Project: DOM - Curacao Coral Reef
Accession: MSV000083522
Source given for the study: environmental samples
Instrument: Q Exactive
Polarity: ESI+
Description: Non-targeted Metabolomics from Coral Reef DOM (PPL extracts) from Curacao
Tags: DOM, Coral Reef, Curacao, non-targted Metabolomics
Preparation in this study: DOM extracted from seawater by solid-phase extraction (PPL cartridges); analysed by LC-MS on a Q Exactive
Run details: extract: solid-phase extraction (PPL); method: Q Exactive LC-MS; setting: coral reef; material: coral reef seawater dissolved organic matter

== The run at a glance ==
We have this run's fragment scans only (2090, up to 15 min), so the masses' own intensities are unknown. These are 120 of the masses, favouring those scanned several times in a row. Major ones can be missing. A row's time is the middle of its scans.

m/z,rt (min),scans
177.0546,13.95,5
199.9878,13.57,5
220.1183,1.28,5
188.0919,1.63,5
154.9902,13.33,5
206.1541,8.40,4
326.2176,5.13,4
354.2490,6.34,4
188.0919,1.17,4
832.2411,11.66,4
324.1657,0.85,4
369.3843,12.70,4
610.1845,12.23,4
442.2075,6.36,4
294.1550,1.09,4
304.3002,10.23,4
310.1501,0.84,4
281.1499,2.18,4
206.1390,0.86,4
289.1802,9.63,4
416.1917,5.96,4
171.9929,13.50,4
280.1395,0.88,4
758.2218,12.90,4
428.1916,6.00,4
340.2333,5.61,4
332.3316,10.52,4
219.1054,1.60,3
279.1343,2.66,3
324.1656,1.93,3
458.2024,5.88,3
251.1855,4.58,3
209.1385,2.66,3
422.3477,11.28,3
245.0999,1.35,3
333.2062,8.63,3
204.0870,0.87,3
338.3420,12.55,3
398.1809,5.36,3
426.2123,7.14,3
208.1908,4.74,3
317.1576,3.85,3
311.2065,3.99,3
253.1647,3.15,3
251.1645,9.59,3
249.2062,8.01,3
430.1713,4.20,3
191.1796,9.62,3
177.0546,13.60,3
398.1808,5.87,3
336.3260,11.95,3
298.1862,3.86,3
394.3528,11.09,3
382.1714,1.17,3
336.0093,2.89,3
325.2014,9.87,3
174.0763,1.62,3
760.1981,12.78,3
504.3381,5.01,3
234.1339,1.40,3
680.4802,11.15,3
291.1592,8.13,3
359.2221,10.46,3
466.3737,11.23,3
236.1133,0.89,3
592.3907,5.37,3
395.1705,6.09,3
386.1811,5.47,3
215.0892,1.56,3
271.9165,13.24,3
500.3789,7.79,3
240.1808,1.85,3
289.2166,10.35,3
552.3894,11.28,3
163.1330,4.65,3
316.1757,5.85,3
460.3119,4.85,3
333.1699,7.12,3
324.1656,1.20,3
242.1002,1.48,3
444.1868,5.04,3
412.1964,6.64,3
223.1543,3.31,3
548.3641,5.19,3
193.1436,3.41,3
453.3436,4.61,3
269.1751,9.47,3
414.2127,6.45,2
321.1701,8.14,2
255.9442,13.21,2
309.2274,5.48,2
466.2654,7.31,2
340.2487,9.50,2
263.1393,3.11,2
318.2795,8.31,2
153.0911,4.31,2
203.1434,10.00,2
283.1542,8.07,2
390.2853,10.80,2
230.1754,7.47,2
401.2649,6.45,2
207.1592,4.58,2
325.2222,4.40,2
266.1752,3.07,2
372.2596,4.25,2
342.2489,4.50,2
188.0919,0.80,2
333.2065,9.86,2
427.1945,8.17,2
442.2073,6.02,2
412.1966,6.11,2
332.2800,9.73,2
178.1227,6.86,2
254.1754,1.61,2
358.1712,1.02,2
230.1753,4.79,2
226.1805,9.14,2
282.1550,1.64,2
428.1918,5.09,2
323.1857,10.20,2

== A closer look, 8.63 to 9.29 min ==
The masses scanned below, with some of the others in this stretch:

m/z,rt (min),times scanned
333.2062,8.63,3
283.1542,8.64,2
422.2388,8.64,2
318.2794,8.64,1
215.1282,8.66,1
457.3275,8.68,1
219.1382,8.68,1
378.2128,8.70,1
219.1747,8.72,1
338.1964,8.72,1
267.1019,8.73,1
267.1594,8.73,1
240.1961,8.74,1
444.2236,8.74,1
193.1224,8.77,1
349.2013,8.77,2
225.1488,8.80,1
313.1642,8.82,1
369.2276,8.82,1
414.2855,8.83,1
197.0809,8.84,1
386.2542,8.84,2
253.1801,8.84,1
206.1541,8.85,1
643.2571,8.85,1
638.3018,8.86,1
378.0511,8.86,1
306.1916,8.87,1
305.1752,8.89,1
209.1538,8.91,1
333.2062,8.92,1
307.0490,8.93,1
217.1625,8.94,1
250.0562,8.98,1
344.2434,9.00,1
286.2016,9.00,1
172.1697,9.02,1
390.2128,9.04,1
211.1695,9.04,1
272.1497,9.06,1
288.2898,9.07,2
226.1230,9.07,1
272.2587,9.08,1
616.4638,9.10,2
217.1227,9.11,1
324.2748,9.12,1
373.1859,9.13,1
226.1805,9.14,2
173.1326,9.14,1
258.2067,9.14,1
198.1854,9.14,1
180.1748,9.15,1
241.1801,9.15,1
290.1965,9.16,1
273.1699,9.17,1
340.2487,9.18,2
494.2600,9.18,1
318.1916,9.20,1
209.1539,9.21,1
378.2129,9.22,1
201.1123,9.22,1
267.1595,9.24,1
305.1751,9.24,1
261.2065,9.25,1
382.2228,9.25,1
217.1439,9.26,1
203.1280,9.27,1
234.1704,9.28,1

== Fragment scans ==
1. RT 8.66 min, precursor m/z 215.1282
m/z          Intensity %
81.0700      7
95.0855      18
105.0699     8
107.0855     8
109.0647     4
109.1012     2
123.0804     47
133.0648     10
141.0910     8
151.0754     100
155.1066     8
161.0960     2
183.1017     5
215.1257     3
Ion C11H19O4+, likely [M+H]+ of C11H18O4; structure open. Likely class: Fatty Acyls.
Possible structures for C11H18O4 [M+H]+ (probability):
  COC(=O)CCC=CCCCC(=O)OC (in silico) 0.11
  dimethyl 2-(4-methylpent-4-enyl)propanedioate, C=C(C)CCCC(C(=O)OC)C(=O)OC 0.09
  dimethyl (Z)-3-methyloct-2-enedioate, COC(=O)C=C(C)CCCCC(=O)OC 0.04
  other 0.76
Peak formulas, by exact mass:
  81.0700 = C6H9+ loss of C5H10O4
  95.0855 = C7H11+ loss of C4H8O4
  105.0699 = C8H9+
  107.0855 = C8H11+ loss of C3H8O4
  109.0647 = C7H9O+ loss of C4H10O3
  123.0804 = C8H11O+ loss of C3H8O3
  133.0648 = C9H9O+
  141.0910 = C8H13O2+ loss of C3H6O2
  151.0754 = C9H11O2+
  155.1066 = C9H15O2+ loss of C2H4O2
  183.1017 = C10H15O3+ loss of CH4O
  215.1257 = precursor

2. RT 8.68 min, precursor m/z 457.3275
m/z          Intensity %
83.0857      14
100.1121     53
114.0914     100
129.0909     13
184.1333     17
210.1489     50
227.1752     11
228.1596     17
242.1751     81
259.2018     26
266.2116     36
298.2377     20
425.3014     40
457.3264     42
Tentatively COC(=O)CCCCCCC(=O)NCCCCCCNC(=O)CCCCCCC(=O)OC or a related isomer (C24H44N2O6, [M+H]+). Likely class: Fatty Acyls.
Peak formulas, by exact mass:
  83.0857 = C6H11+
  100.1121 = C6H14N+
  114.0914 = C6H12NO+
  129.0909 = C7H13O2+
  184.1333 = C10H18NO2+
  210.1489 = C12H20NO2+
  227.1752 = C12H23N2O2+
  228.1596 = C12H22NO3+
  242.1751 = C13H24NO3+
  259.2018 = C13H27N2O3+ loss of C11H18O3
  266.2116 = C16H28NO2+ loss of C8H17NO4
  298.2377 = C17H32NO3+ loss of C7H13NO3
  425.3014 = C23H41N2O5+ loss of CH4O
  457.3264 = precursor

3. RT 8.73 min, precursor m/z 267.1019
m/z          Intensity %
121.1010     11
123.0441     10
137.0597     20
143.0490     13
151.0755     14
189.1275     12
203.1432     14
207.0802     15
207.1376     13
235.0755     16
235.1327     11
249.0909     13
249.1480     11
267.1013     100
Best ion formula, uncertain: C17H15O3+.

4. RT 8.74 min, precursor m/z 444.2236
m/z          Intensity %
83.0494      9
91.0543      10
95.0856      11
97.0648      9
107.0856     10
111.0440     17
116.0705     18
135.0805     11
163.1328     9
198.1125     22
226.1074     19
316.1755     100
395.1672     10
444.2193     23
Candidate ion formulas, none certain: C21H34NO9+, score 0.75. If C21H34NO9+: fragment formulas: 316.1755 C15H26NO6+, 226.1074 C11H16NO4+, 198.1125 C10H16NO3+, 163.1328 C8H19O3+, 135.0805 C9H11O+, 111.0440 C6H7O2+, 107.0856 C8H11+, 97.0648 C6H9O+, 95.0856 C7H11+, 91.0543 C7H7+, 83.0494 C5H7O+. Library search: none.

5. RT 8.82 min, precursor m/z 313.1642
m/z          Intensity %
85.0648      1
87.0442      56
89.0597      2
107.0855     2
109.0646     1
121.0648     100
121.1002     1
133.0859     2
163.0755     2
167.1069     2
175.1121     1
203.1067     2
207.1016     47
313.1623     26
Ion C16H25O6+, likely [M+H]+ of C16H24O6; structure open.
Possible structures for C16H24O6 [M+H]+ (probability):
  COc1ccc(CCC(=O)OCCOCCOCCO)cc1 (in silico) 0.16
  other 0.84
Peak formulas, by exact mass:
  87.0442 = C4H7O2+
  121.0648 = C8H9O+ loss of C8H16O5
  207.1016 = C12H15O3+ loss of C4H10O3
  313.1623 = precursor

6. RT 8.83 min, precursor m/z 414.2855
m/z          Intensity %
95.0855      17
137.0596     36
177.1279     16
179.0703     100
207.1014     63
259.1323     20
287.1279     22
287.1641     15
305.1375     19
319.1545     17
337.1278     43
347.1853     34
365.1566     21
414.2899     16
Best ion formula, uncertain: C22H40NO6+.
Peak formulas, by exact mass:
  95.0855 = C7H11+
  137.0596 = C8H9O2+
  177.1279 = C12H17O+
  179.0703 = C10H11O3+
  207.1014 = C12H15O3+
  414.2899 = precursor

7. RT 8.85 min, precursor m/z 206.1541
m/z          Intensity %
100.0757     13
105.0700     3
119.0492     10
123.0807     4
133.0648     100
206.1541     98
Ion C13H20NO+, likely [M+H]+ of C13H19NO; structure open. Likely class: Benzene and substituted derivatives.
Peak formulas, by exact mass:
  100.0757 = C5H10NO+ loss of C8H10
  119.0492 = C8H7O+ loss of C5H13N
  133.0648 = C9H9O+ loss of C4H11N
  206.1541 = precursor

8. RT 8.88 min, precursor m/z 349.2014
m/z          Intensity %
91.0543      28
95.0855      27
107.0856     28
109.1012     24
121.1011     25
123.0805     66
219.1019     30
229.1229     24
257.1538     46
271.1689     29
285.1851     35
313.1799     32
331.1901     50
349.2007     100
Composition C20H29O5+; not identified further.
Peak formulas, by exact mass:
  91.0543 = C7H7+
  95.0855 = C7H11+
  107.0856 = C8H11+
  109.1012 = C8H13+
  121.1011 = C9H13+
  123.0805 = C8H11O+
  219.1019 = C13H15O3+ loss of C7H14O2
  229.1229 = C15H17O2+ loss of C5H12O3
  257.1538 = C17H21O2+ loss of C3H8O3
  271.1689 = C18H23O2+ loss of C2H6O3
  285.1851 = C19H25O2+ loss of CH2O2 + H2O
  313.1799 = C20H25O3+ loss of 2 H2O
  331.1901 = C20H27O4+ loss of H2O
  349.2007 = precursor

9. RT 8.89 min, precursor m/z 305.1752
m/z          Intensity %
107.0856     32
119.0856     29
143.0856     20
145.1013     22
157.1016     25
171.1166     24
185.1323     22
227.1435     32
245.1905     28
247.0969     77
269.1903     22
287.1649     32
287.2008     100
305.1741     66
Composition C18H25O4+; not identified further.
Peak formulas, by exact mass:
  107.0856 = C8H11+ loss of C10H14O4
  119.0856 = C9H11+ loss of C9H14O4
  143.0856 = C11H11+ loss of C7H14O4
  145.1013 = C11H13+ loss of C7H12O4
  157.1016 = C12H13+ loss of C6H12O4
  171.1166 = C13H15+ loss of C5H10O4
  185.1323 = C14H17+ loss of C4H8O4
  227.1435 = C16H19O+ loss of C2H6O3
  247.0969 = C14H15O4+ loss of C4H10
  287.1649 = C18H23O3+ loss of H2O
  305.1741 = precursor

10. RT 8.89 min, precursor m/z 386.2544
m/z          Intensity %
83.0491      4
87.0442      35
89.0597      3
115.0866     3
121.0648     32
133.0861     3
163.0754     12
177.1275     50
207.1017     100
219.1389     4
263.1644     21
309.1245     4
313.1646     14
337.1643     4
[M+NH4]+ of C20H32O6, probably Cc1cc(CCC(=O)OCCOCCOCCO)cc(C(C)(C)C)c1O. Likely class: Benzene and substituted derivatives.
Possible structures for C20H32O6 [M+NH4]+ (probability):
  Cc1cc(CCC(=O)OCCOCCOCCO)cc(C(C)(C)C)c1O 0.78
  other 0.22
Peak formulas, by exact mass:
  87.0442 = C4H7O2+
  121.0648 = C8H9O+
  163.0754 = C10H11O2+
  177.1275 = C12H17O+ from *Cc1cc(C)c(O)c(C(C)(C)C)c1
  207.1017 = C12H15O3+
  313.1646 = C16H25O6+ from *c1cc(CCC(=O)OCCOCCOCCO)cc(C)c1O

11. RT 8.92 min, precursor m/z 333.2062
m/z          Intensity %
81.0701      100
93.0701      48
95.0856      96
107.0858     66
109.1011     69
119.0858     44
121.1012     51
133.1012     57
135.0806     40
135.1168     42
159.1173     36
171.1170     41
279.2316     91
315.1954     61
Ion C20H29O4+, likely [M+H]+ of C20H28O4; structure open.
Possible structures for C20H28O4 [M+H]+ (probability):
  CC(C)(O)c1ccc2c(c1)C(O)CC1C(C)(C(=O)O)CCCC21C 0.27
  CC(C)c1ccc2c(c1)C(OO)CC1C(C)(C(=O)O)CCCC21C 0.13
  Gibberellin A12, C=C1CC23CC1CCC2C1(C)CCCC(C)(C(=O)O)C1C3C(=O)O 0.10
  other 0.50
Peak formulas, by exact mass:
  81.0701 = C6H9+
  93.0701 = C7H9+
  95.0856 = C7H11+
  107.0858 = C8H11+
  109.1011 = C8H13+
  119.0858 = C9H11+
  121.1012 = C9H13+
  133.1012 = C10H13+
  135.0806 = C9H11O+ loss of C11H18O3
  135.1168 = C10H15+ loss of C10H14O4
  159.1173 = C12H15+ loss of C8H14O4
  171.1170 = C13H15+ loss of C7H14O4
  315.1954 = C20H27O3+ loss of H2O

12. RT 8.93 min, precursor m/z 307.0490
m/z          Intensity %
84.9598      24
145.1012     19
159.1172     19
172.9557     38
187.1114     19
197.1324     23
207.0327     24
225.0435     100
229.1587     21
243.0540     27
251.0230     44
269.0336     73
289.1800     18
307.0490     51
No formula scored well. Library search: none.

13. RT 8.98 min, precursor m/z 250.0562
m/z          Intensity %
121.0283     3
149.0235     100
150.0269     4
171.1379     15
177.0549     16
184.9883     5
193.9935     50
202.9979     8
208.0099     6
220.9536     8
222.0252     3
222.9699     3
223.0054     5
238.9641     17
Losses from the precursor: C4H8 to 193.9935. No formula scored well. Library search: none.

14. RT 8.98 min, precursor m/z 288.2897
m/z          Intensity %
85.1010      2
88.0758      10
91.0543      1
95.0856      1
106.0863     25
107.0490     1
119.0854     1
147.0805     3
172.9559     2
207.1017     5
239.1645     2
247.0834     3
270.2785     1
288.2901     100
Composition C17H38NO2+; not identified further.
Possible structures for C17H34O2 [M+NH4]+ (probability):
  Methyl hexadecanoate, CCCCCCCCCCCCCCCC(=O)OC 0.24
  FA 17:0, CCCCCCCCCCCCCCCCC(=O)O 0.16
  other 0.60
Peak formulas, by exact mass:
  85.1010 = C6H13+
  88.0758 = C4H10NO+
  95.0856 = C7H11+
  106.0863 = C4H12NO2+ loss of C13H26
  270.2785 = C17H36NO+ loss of H2O
  288.2901 = precursor

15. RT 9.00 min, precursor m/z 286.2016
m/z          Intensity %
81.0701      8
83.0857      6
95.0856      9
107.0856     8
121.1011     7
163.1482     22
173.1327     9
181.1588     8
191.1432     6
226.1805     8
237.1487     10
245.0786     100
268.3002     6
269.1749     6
Composition C15H28NO4+; not identified further. Much of the strong signal is not assigned to this ion.

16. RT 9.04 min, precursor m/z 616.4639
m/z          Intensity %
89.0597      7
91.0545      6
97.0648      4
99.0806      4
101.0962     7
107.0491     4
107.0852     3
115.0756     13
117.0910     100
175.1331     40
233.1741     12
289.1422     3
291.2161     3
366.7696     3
[M+NH4]+ of C30H62O11: PPG (10), CC(O)COC(C)COC(C)COC(C)COC(C)COC(C)COC(C)COC(C)COC(C)COC(C)CO, or an isomer much like it. Likely class: Organooxygen compounds.
Possible structures for C30H62O11 [M+NH4]+ (probability):
  PPG (10), CC(O)COC(C)COC(C)COC(C)COC(C)COC(C)COC(C)COC(C)COC(C)COC(C)CO 0.47
  CC(O)COC(C)COC(C)COC(C)COC(C)COCC(C)OCC(C)OCC(C)OCC(C)OCC(C)O 0.10
  other 0.43
Peak formulas, by exact mass:
  89.0597 = C4H9O2+
  91.0545 = C7H7+
  97.0648 = C6H9O+
  99.0806 = C6H11O+
  101.0962 = C6H13O+
  115.0756 = C6H11O2+
  117.0910 = C6H13O2+
  175.1331 = C9H19O3+
  233.1741 = C12H25O4+

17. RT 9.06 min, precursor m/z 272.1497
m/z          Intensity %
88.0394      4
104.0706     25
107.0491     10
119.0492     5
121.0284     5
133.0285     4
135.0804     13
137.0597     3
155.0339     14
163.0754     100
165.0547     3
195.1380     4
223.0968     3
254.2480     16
Best ion formula, uncertain: C13H22NO5+.
Peak formulas, by exact mass:
  104.0706 = C4H10NO2+ loss of C9H12O3
  107.0491 = C7H7O+ loss of C6H15NO4
  119.0492 = C8H7O+
  121.0284 = C7H5O2+
  133.0285 = C8H5O2+
  135.0804 = C9H11O+ loss of C4H11NO4
  155.0339 = C7H7O4+ loss of C6H15NO
  163.0754 = C10H11O2+
  195.1380 = C12H19O2+ loss of CH3NO3

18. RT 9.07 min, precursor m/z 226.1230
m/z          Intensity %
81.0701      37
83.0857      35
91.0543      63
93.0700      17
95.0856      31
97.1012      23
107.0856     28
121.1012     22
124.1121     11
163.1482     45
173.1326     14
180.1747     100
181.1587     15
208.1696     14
Composition C15H16NO+; not identified further.
Peak formulas, by exact mass:
  81.0701 = C6H9+ loss of C9H7NO
  83.0857 = C6H11+ loss of C9H5NO
  91.0543 = C7H7+ loss of C8H9NO
  93.0700 = C7H9+ loss of C8H7NO
  95.0856 = C7H11+ loss of C8H5NO
  107.0856 = C8H11+ loss of C7H5NO
  121.1012 = C9H13+ loss of C6H3NO

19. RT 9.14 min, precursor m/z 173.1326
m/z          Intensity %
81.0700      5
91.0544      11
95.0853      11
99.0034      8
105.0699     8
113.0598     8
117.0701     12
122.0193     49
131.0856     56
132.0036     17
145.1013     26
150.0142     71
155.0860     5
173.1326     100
Composition C13H17+; not identified further.

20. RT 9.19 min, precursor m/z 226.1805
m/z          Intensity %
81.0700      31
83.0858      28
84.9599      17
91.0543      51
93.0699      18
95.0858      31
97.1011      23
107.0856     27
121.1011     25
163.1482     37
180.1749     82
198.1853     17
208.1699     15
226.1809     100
Composition C13H24NO2+; not identified further.
Peak formulas, by exact mass:
  81.0700 = C6H9+ loss of C7H15NO2
  83.0858 = C6H11+ loss of C7H13NO2
  91.0543 = C7H7+
  93.0699 = C7H9+ loss of C6H15NO2
  95.0858 = C7H11+ loss of C6H13NO2
  97.1011 = C7H13+ loss of C6H11NO2
  107.0856 = C8H11+ loss of C5H13NO2
  121.1011 = C9H13+ loss of C4H11NO2
  163.1482 = C12H19+ loss of CH5NO2
  180.1749 = C12H22N+ loss of CH2O2
  198.1853 = C12H24NO+ loss of CO
  208.1699 = C13H22NO+ loss of H2O
  226.1809 = precursor

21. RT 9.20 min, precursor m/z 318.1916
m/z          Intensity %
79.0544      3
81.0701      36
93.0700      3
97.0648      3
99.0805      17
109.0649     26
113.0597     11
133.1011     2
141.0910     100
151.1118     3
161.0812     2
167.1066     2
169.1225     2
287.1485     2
Ion C15H28NO6+, likely [M+NH4]+ of C15H24O6; structure open.
Peak formulas, by exact mass:
  81.0701 = C6H9+
  99.0805 = C6H11O+
  109.0649 = C7H9O+
  113.0597 = C6H9O2+
  141.0910 = C8H13O2+ loss of C7H15NO4

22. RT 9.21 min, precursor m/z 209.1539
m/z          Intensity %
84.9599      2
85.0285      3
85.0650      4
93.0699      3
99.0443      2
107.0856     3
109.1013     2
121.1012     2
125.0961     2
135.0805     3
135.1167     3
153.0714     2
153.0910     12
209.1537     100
Composition C13H21O2+; not identified further.
Peak formulas, by exact mass:
  85.0285 = C4H5O2+ loss of C9H16
  85.0650 = C5H9O+ loss of C8H12O
  93.0699 = C7H9+ loss of C6H12O2
  99.0443 = C5H7O2+ loss of C8H14
  107.0856 = C8H11+ loss of C5H10O2
  109.1013 = C8H13+ loss of C5H8O2
  121.1012 = C9H13+ loss of C4H8O2
  125.0961 = C8H13O+ loss of C5H8O
  135.0805 = C9H11O+ loss of C4H10O
  135.1167 = C10H15+ loss of C3H6O2
  153.0910 = C9H13O2+ loss of C4H8
  209.1537 = precursor

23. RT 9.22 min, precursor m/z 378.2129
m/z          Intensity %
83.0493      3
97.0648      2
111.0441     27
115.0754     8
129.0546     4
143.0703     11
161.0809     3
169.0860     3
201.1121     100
Ion C17H32NO8+, likely [M+NH4]+ of C17H28O8; structure open.
Peak formulas, by exact mass:
  111.0441 = C6H7O2+
  115.0754 = C6H11O2+
  143.0703 = C7H11O3+
  201.1121 = C10H17O4+ loss of C7H15NO4

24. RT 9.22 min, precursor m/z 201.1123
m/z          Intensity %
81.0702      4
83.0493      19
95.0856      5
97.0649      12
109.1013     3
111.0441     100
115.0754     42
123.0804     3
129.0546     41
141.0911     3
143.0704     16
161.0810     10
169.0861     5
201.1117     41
Composition C10H17O4+; not identified further.
Peak formulas, by exact mass:
  81.0702 = C6H9+ loss of C4H8O4
  83.0493 = C5H7O+ loss of C5H10O3
  95.0856 = C7H11+ loss of C3H6O4
  97.0649 = C6H9O+ loss of C4H8O3
  111.0441 = C6H7O2+ loss of C4H10O2
  115.0754 = C6H11O2+ loss of C4H6O2
  129.0546 = C6H9O3+ loss of C4H8O
  143.0704 = C7H11O3+ loss of C3H6O
  161.0810 = C7H13O4+ loss of C3H4
  169.0861 = C9H13O3+ loss of CH4O
  201.1117 = precursor

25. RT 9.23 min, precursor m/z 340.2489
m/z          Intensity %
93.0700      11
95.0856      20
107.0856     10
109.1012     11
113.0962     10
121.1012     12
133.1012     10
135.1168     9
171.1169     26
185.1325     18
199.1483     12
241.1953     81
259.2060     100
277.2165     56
Ion C19H34NO4+, likely [M+NH4]+ of C19H30O4; structure open.
Peak formulas, by exact mass:
  93.0700 = C7H9+
  95.0856 = C7H11+
  107.0856 = C8H11+
  109.1012 = C8H13+
  113.0962 = C7H13O+
  121.1012 = C9H13+
  133.1012 = C10H13+
  135.1168 = C10H15+
  171.1169 = C13H15+
  185.1325 = C14H17+
  241.1953 = C18H25+
  259.2060 = C18H27O+
  277.2165 = C18H29O2+ loss of CH5NO2

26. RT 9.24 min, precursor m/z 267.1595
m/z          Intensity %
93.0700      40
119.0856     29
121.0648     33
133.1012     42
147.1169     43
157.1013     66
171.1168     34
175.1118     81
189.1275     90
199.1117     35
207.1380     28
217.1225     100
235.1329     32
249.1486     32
Composition C15H23O4+; not identified further.
Peak formulas, by exact mass:
  93.0700 = C7H9+ loss of C8H14O4
  119.0856 = C9H11+ loss of C6H12O4
  121.0648 = C8H9O+ loss of C7H14O3
  133.1012 = C10H13+ loss of C5H10O4
  147.1169 = C11H15+ loss of C4H8O4
  157.1013 = C12H13+
  171.1168 = C13H15+
  175.1118 = C12H15O+ loss of C3H8O3
  189.1275 = C13H17O+ loss of C2H6O3
  199.1117 = C14H15O+
  207.1380 = C13H19O2+ loss of C2H4O2
  217.1225 = C14H17O2+
  235.1329 = C14H19O3+ loss of CH4O
  249.1486 = C15H21O3+ loss of H2O

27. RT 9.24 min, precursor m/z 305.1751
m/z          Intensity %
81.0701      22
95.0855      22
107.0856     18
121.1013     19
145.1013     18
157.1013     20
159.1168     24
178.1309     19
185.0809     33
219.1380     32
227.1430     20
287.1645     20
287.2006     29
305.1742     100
Composition C18H25O4+; not identified further.
Peak formulas, by exact mass:
  81.0701 = C6H9+
  95.0855 = C7H11+
  107.0856 = C8H11+ loss of C10H14O4
  121.1013 = C9H13+ loss of C9H12O4
  145.1013 = C11H13+ loss of C7H12O4
  157.1013 = C12H13+ loss of C6H12O4
  159.1168 = C12H15+ loss of C6H10O4
  185.0809 = C9H13O4+ loss of C9H12
  219.1380 = C14H19O2+ loss of C4H6O2
  227.1430 = C16H19O+ loss of C2H6O3
  287.1645 = C18H23O3+ loss of H2O
  305.1742 = precursor

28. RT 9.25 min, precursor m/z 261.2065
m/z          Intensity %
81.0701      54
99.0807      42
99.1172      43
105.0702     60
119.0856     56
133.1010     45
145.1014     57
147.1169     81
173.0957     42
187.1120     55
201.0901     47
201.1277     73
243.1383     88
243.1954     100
Ion C14H29O4+, likely [M+H]+ of C14H28O4; structure open. Likely class: Fatty Acyls.
Peak formulas, by exact mass:
  81.0701 = C6H9+
  99.0807 = C6H11O+ loss of C8H18O3
  99.1172 = C7H15+ loss of C7H14O4
  105.0702 = C8H9+
  119.0856 = C9H11+
  133.1010 = C10H13+
  145.1014 = C11H13+
  147.1169 = C11H15+
  243.1954 = C14H27O3+ loss of H2O

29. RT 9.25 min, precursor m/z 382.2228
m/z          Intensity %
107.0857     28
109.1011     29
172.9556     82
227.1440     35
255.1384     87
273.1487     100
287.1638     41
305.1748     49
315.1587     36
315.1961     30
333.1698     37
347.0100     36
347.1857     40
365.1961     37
Ion C20H32NO6+, likely [M+NH4]+ of C20H28O6; structure open.
Peak formulas, by exact mass:
  107.0857 = C8H11+
  109.1011 = C8H13+
  255.1384 = C17H19O2+
  273.1487 = C17H21O3+
  287.1638 = C18H23O3+
  305.1748 = C18H25O4+ loss of C2H7NO2
  315.1587 = C19H23O4+
  333.1698 = C19H25O5+
  347.1857 = C20H27O5+ loss of H2O + NH3
  365.1961 = C20H29O6+ loss of NH3

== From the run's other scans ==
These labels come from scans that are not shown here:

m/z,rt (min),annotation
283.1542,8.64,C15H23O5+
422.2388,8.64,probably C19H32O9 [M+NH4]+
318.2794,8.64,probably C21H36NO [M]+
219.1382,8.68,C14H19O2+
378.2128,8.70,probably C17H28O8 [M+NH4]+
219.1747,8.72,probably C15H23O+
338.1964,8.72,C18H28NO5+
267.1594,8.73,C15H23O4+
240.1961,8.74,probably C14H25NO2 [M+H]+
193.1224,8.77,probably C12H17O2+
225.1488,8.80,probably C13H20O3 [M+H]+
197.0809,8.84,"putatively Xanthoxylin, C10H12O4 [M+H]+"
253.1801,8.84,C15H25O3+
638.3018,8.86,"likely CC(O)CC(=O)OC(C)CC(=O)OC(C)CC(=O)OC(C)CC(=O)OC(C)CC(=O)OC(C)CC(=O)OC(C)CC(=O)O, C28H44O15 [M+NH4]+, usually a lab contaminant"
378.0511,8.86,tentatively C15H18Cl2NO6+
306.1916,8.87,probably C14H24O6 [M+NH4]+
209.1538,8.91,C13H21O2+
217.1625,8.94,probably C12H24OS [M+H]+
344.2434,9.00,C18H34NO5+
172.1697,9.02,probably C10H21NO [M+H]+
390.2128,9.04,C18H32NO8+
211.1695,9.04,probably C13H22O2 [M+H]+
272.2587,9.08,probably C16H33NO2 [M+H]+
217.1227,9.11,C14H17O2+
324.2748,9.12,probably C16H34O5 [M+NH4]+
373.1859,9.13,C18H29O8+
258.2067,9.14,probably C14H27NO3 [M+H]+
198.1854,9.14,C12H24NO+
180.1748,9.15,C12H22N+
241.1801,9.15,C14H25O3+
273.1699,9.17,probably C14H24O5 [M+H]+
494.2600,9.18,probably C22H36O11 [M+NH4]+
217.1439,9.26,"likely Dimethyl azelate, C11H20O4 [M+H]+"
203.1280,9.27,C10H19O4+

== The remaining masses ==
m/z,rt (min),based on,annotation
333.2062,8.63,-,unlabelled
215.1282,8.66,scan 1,probably C11H18O4 [M+H]+
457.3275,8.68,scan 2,"tentatively COC(=O)CCCCCCC(=O)NCCCCCCNC(=O)CCCCCCC(=O)OC or an isomer, C24H44N2O6 [M+H]+"
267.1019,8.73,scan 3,tentatively C17H15O3+
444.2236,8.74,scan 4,unlabelled
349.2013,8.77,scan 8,C20H29O5+
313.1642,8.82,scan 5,probably C16H24O6 [M+H]+
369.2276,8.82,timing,"probably [M+H]+ of the molecule that gives 386.2542 (likely Cc1cc(CCC(=O)OCCOCCOCCO)cc(C(C)(C)C)c1O), usually a lab contaminant"
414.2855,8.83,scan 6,tentatively C22H40NO6+
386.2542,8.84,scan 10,"likely Cc1cc(CCC(=O)OCCOCCOCCO)cc(C(C)(C)C)c1O, C20H32O6 [M+NH4]+, usually a lab contaminant"
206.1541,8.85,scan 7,probably C13H19NO [M+H]+
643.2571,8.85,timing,"probably [M+Na]+ of the molecule that gives 638.3018 (C28H44O15), usually a lab contaminant"
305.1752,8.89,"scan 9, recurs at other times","C18H25O4+ (perhaps background, or a peak's tail)"
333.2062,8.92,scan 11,probably C20H28O4 [M+H]+
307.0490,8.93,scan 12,unlabelled
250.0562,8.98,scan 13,unlabelled
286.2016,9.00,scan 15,probably C15H28NO4+ (the spectrum may be mixed)
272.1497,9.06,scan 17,tentatively C13H22NO5+
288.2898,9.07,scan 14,C17H38NO2+
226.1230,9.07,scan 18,C15H16NO+
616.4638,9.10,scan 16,"PPG (10) or an isomer, C30H62O11 [M+NH4]+, usually a lab contaminant"
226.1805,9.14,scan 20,C13H24NO2+
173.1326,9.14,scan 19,probably C13H17+
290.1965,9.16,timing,probably [M+NH4]+ of the molecule that gives 273.1699 (C14H24O5)
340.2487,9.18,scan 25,probably C19H30O4 [M+NH4]+
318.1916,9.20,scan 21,probably C15H24O6 [M+NH4]+
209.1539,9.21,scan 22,C13H21O2+
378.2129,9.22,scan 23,probably C17H28O8 [M+NH4]+
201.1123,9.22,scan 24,C10H17O4+
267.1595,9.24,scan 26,C15H23O4+
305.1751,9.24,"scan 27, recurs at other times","C18H25O4+ (perhaps background, or a peak's tail)"
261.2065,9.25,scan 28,probably C14H28O4 [M+H]+
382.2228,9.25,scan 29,probably C20H28O6 [M+NH4]+
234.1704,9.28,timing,probably [M+NH4]+ of the molecule that gives 217.1439 (likely Dimethyl azelate)

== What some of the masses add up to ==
- At 8.84 min, 2 masses probably come from one molecule, likely Cc1cc(CCC(=O)OCCOCCOCCO)cc(C(C)(C)C)c1O (C20H32O6), usually a lab contaminant: 386.2542 [M+NH4]+ and 369.2276 [M+H]+.
- At 8.86 min, 2 masses probably come from one molecule, likely CC(O)CC(=O)OC(C)CC(=O)OC(C)CC(=O)OC(C)CC(=O)OC(C)CC(=O)OC(C)CC(=O)OC(C)CC(=O)O (C28H44O15), usually a lab contaminant: 638.3018 [M+NH4]+ and 643.2571 [M+Na]+.
- At 9.17 min, 2 masses probably come from one molecule, C14H24O5: 273.1699 [M+H]+ and 290.1965 [M+NH4]+.
- At 9.26 min, 2 masses probably come from one molecule, likely Dimethyl azelate (C11H20O4): 217.1439 [M+H]+ and 234.1704 [M+NH4]+.